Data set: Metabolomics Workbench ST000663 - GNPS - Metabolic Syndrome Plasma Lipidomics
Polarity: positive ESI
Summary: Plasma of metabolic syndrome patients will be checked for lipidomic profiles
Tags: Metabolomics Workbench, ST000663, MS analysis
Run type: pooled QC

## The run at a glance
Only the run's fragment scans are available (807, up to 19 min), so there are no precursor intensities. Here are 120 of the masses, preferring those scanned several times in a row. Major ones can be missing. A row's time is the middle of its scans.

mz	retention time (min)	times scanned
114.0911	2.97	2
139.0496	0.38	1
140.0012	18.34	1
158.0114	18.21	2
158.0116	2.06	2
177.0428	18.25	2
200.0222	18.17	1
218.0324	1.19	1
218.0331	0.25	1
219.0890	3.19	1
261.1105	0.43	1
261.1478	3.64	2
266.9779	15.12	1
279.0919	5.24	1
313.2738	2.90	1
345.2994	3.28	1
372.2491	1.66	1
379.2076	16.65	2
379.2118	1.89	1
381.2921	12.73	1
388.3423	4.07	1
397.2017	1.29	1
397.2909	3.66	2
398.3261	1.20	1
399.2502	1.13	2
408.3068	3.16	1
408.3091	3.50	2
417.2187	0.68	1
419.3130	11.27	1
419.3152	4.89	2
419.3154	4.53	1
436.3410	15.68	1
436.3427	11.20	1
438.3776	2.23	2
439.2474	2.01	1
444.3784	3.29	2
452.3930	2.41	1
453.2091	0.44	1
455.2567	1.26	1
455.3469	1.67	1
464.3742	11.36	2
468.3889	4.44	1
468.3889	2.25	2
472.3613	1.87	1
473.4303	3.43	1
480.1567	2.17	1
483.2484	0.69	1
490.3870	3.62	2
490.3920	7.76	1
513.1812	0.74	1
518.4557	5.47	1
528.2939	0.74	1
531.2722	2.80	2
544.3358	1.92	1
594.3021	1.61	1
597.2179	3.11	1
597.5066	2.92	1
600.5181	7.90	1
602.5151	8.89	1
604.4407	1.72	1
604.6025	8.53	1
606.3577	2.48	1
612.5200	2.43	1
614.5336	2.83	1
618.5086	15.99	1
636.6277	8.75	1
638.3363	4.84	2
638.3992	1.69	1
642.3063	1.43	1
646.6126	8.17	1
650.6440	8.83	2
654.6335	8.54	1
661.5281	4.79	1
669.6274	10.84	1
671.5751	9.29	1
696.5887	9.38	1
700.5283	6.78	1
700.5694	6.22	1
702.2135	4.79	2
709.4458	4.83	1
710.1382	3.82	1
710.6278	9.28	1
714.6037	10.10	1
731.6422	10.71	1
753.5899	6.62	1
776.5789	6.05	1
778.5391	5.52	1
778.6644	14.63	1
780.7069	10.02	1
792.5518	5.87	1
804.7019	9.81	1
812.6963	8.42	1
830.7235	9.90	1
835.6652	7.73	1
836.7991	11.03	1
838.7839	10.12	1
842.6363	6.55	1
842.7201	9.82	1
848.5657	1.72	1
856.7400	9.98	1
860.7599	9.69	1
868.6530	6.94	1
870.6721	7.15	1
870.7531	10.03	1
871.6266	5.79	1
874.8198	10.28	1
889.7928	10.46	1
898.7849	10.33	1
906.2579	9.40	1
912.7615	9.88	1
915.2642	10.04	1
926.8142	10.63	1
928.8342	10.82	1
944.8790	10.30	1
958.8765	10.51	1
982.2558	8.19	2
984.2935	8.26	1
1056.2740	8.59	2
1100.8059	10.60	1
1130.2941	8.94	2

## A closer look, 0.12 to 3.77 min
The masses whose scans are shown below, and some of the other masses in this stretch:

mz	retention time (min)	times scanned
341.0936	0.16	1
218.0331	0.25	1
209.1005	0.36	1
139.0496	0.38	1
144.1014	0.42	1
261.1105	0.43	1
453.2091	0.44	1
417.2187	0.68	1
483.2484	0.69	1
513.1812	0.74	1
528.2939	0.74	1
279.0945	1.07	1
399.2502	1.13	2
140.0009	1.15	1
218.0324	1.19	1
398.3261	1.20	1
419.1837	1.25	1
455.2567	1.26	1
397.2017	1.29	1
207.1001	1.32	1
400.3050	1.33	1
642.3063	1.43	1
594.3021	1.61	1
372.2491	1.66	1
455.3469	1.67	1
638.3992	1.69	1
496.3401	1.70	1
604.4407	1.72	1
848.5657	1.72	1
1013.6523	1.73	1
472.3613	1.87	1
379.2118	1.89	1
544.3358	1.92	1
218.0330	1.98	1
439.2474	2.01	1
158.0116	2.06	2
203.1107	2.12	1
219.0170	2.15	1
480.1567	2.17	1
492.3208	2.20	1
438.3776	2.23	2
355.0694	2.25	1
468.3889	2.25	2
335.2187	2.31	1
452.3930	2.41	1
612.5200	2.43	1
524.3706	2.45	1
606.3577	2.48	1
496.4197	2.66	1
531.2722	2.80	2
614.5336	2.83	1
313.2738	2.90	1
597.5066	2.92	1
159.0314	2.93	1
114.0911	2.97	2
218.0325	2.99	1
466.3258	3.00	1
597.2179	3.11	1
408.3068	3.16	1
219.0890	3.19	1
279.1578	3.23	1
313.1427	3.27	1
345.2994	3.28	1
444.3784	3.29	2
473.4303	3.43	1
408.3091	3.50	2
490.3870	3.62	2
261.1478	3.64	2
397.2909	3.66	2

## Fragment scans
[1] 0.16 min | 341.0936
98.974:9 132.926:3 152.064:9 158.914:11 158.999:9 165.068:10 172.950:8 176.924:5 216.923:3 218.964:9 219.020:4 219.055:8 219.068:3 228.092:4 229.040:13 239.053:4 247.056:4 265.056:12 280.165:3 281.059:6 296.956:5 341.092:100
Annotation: Ion C19H18O4P+, likely [M+H]+ of C19H17O4P; structure open.

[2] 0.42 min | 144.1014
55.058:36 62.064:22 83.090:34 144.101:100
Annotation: Ion formula probably C7H14NO2+.

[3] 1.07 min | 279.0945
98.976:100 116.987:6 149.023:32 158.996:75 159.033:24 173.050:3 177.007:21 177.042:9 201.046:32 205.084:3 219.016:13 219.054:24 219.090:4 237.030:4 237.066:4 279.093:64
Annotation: Ion formula C18H16OP+; adduct and structure open. Much of the strong signal is not assigned to this ion.

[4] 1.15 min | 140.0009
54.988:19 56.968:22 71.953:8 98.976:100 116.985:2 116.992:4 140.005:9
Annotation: Likely inorganic or metal-containing ion.

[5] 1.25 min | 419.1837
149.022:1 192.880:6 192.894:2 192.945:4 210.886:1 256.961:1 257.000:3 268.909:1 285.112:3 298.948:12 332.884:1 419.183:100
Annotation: Ion formula probably C24H28NaO5+. Another ion of the same compound would help confirm this.

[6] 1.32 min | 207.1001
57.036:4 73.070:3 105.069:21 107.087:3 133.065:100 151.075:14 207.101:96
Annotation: Ion formula C12H15O3+; adduct and structure open.
Fragment ions: m/z 105.069 C8H9+; m/z 133.065 C9H9O+ (C3H6O2 lost); m/z 151.075 C9H11O2+ (C3H4O lost); m/z 207.101 precursor

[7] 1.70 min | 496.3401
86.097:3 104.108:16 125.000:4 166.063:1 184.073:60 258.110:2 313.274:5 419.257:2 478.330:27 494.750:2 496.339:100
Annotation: LPC 16:0, C24H50NO7P, [M+H]+; lysophosphatidylcholine by its class-specific fragments. Branching and the place of the chain on the backbone are not determined.
Fragment ions: m/z 125.000 C2H6O4P+; m/z 184.073 C5H15NO4P+; m/z 313.274 C19H37O3+; m/z 478.330 C24H49NO6P+ (H2O lost); m/z 496.339 precursor

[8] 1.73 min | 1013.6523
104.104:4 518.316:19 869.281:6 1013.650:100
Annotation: Elutes with scan 7, and together they fit one molecule, C24H50NO7P, as [M+H]+ there and [2M+Na]+ here. The ion is then C48H100N2NaO14P2+.

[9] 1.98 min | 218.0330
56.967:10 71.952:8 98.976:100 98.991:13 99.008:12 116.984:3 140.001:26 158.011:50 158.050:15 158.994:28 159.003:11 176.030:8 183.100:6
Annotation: Probably not a sample metabolite as such: calcium adduct ion, CaC6H12NO5+.

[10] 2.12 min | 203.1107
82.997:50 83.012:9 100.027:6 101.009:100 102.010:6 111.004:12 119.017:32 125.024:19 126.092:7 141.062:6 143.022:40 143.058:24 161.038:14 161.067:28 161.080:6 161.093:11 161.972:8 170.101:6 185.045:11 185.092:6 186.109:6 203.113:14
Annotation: By mass alone: 126.092 C7H12NO+. Formula: undetermined. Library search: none.

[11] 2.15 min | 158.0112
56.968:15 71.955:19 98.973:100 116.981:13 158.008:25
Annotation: Likely inorganic or metal-containing ion.

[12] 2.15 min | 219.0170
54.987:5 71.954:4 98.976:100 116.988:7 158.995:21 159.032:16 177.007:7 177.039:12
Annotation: Likely metal adduct ion.

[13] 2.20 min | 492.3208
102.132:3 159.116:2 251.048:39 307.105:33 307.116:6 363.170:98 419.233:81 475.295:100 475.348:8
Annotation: Ion C28H47NO4P+, likely [M+NH4]+ of C28H43O4P; structure open. Class: Organic phosphoric acids and derivatives.
Fragment ions: m/z 363.170 C20H28O4P+; m/z 419.233 C24H36O4P+ (C4H11N lost); m/z 475.295 C28H44O4P+ (NH3 lost)
Ranked candidates for C28H43O4P [M+NH4]+: bis(2,4-ditert-butylphenyl) hydrogen phosphate, CC(C)(C)c1ccc(OP(=O)(O)Oc2ccc(C(C)(C)C)cc2C(C)(C)C)c(C(C)(C)C)c1 0.43; other 0.57

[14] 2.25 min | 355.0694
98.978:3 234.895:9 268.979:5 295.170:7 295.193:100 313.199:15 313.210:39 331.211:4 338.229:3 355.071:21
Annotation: Likely siloxane background ion. A better scan would help confirm this.

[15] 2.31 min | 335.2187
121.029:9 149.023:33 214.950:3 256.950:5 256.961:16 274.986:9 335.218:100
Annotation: Ion formula C18H32NaO4+; adduct and structure open. Another ion of the same compound would help confirm this.

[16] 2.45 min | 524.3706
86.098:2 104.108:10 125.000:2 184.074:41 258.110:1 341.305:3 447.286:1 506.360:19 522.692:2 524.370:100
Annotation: Lipid: LPC 18:0 (C26H54NO7P, [M+H]+).
Fragment ions: m/z 125.000 C2H6O4P+; m/z 184.074 C5H15NO4P+; m/z 341.305 C21H41O3+; m/z 506.360 C26H53NO6P+ (H2O lost); m/z 524.370 precursor

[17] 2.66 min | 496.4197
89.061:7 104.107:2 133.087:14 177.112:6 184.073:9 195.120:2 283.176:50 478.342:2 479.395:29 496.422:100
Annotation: Ion C26H58NO7+, likely [M+NH4]+ of C26H54O7; structure open. Class: Organooxygen compounds.
Fragment ions: m/z 283.176 C12H27O7+; m/z 479.395 C26H55O7+ (NH3 lost); m/z 496.422 precursor

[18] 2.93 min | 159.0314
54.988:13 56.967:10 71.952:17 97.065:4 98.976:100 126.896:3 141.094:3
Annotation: Likely inorganic or metal-containing ion.

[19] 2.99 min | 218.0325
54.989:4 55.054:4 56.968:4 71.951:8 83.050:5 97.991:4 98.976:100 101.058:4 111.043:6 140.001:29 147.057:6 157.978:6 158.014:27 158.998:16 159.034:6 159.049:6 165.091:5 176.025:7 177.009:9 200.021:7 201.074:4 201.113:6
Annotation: Probably not a sample metabolite as such: calcium adduct ion, CaC6H12NO5+.

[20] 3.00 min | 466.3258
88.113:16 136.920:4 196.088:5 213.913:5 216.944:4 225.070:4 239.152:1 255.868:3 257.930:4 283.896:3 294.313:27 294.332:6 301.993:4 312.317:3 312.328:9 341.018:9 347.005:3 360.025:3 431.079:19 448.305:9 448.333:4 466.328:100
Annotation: Ion formula C23H49NO6P+; adduct and structure open. A better scan would help confirm this.

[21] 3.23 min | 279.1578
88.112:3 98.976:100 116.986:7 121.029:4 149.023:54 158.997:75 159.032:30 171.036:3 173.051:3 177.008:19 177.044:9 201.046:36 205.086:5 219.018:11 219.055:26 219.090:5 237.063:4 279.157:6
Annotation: Probably not a sample metabolite as such: calcium adduct ion, CaC10H27N2O4+.

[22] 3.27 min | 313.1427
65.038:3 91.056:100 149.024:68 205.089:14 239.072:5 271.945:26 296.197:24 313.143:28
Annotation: Ion formula C19H21O4+; adduct and structure open. A better scan would help confirm this.

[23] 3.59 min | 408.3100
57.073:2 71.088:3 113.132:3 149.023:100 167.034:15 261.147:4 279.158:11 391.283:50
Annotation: Ion C24H42NO4+, likely [M+NH4]+ of C24H38O4; structure open. Class: Benzene and substituted derivatives.
Fragment ions: m/z 149.023 C8H5O3+; m/z 167.034 C8H7O4+; m/z 279.158 C16H23O4+; m/z 391.283 C24H39O4+ (NH3 lost)

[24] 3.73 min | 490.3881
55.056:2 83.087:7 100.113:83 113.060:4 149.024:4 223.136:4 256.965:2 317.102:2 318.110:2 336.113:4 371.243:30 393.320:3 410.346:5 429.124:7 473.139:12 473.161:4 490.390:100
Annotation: Ion formula probably C30H52NO4+. A better scan would help confirm this.
Fragment ions: m/z 100.113 C6H14N+; m/z 113.060 C6H9O2+; m/z 149.024 C8H5O3+; m/z 490.390 precursor

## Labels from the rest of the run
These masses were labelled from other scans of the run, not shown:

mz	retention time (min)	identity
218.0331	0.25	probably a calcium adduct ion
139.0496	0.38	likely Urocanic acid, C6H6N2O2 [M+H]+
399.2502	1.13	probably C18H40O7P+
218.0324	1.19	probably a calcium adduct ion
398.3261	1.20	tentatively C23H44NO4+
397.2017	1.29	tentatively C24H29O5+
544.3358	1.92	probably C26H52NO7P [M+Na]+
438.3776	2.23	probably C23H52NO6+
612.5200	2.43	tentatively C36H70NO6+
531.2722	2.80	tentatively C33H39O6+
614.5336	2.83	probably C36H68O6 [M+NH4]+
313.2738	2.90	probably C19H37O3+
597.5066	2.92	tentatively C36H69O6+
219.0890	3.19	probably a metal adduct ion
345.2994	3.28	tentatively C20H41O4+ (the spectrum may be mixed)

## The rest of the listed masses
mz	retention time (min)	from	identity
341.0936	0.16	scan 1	probably C19H17O4P [M+H]+
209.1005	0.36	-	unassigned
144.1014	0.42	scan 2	tentatively C7H14NO2+
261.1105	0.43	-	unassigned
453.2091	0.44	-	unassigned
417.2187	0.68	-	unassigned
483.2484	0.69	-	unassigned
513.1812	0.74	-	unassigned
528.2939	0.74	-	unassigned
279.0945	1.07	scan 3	probably C18H16OP+ (the spectrum may be mixed)
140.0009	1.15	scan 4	probably an inorganic or metal-containing ion
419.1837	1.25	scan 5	tentatively C24H28NaO5+
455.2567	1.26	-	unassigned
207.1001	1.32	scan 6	C12H15O3+
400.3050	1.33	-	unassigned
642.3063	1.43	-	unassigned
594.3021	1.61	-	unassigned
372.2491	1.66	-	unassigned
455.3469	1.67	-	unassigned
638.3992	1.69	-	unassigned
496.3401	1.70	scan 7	LPC 16:0, C24H50NO7P [M+H]+
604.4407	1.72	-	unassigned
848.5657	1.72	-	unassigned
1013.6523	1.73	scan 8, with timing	probably [2M+Na]+ of the molecule that gives 496.3401 (LPC 16:0)
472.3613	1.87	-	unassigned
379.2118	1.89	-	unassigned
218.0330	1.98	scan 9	probably a calcium adduct ion
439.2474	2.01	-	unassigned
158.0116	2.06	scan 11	probably an inorganic or metal-containing ion
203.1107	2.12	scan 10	unassigned
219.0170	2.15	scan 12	probably a metal adduct ion
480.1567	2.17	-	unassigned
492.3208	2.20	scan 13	probably C28H43O4P [M+NH4]+
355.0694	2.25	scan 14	probably a siloxane background ion
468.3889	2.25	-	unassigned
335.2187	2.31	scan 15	probably C18H32NaO4+
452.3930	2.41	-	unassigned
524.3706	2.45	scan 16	LPC 18:0, C26H54NO7P [M+H]+
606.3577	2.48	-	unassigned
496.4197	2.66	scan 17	probably C26H54O7 [M+NH4]+
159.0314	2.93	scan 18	probably an inorganic or metal-containing ion
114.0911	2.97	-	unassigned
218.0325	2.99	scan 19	probably a calcium adduct ion
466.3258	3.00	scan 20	probably C23H49NO6P+
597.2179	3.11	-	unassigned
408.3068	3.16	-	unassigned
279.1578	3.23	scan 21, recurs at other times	probably a calcium adduct ion (perhaps background, or a peak's tail)
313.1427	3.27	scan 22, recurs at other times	probably C19H21O4+ (perhaps background, or a peak's tail)
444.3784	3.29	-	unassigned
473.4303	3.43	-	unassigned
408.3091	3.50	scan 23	probably C24H38O4 [M+NH4]+
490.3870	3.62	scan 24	tentatively C30H52NO4+
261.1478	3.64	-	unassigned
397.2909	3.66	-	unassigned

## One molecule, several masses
- At 1.70 min, 2 masses probably come from one molecule, LPC 16:0 (C24H50NO7P): 496.3401 [M+H]+ and 1013.6523 [2M+Na]+.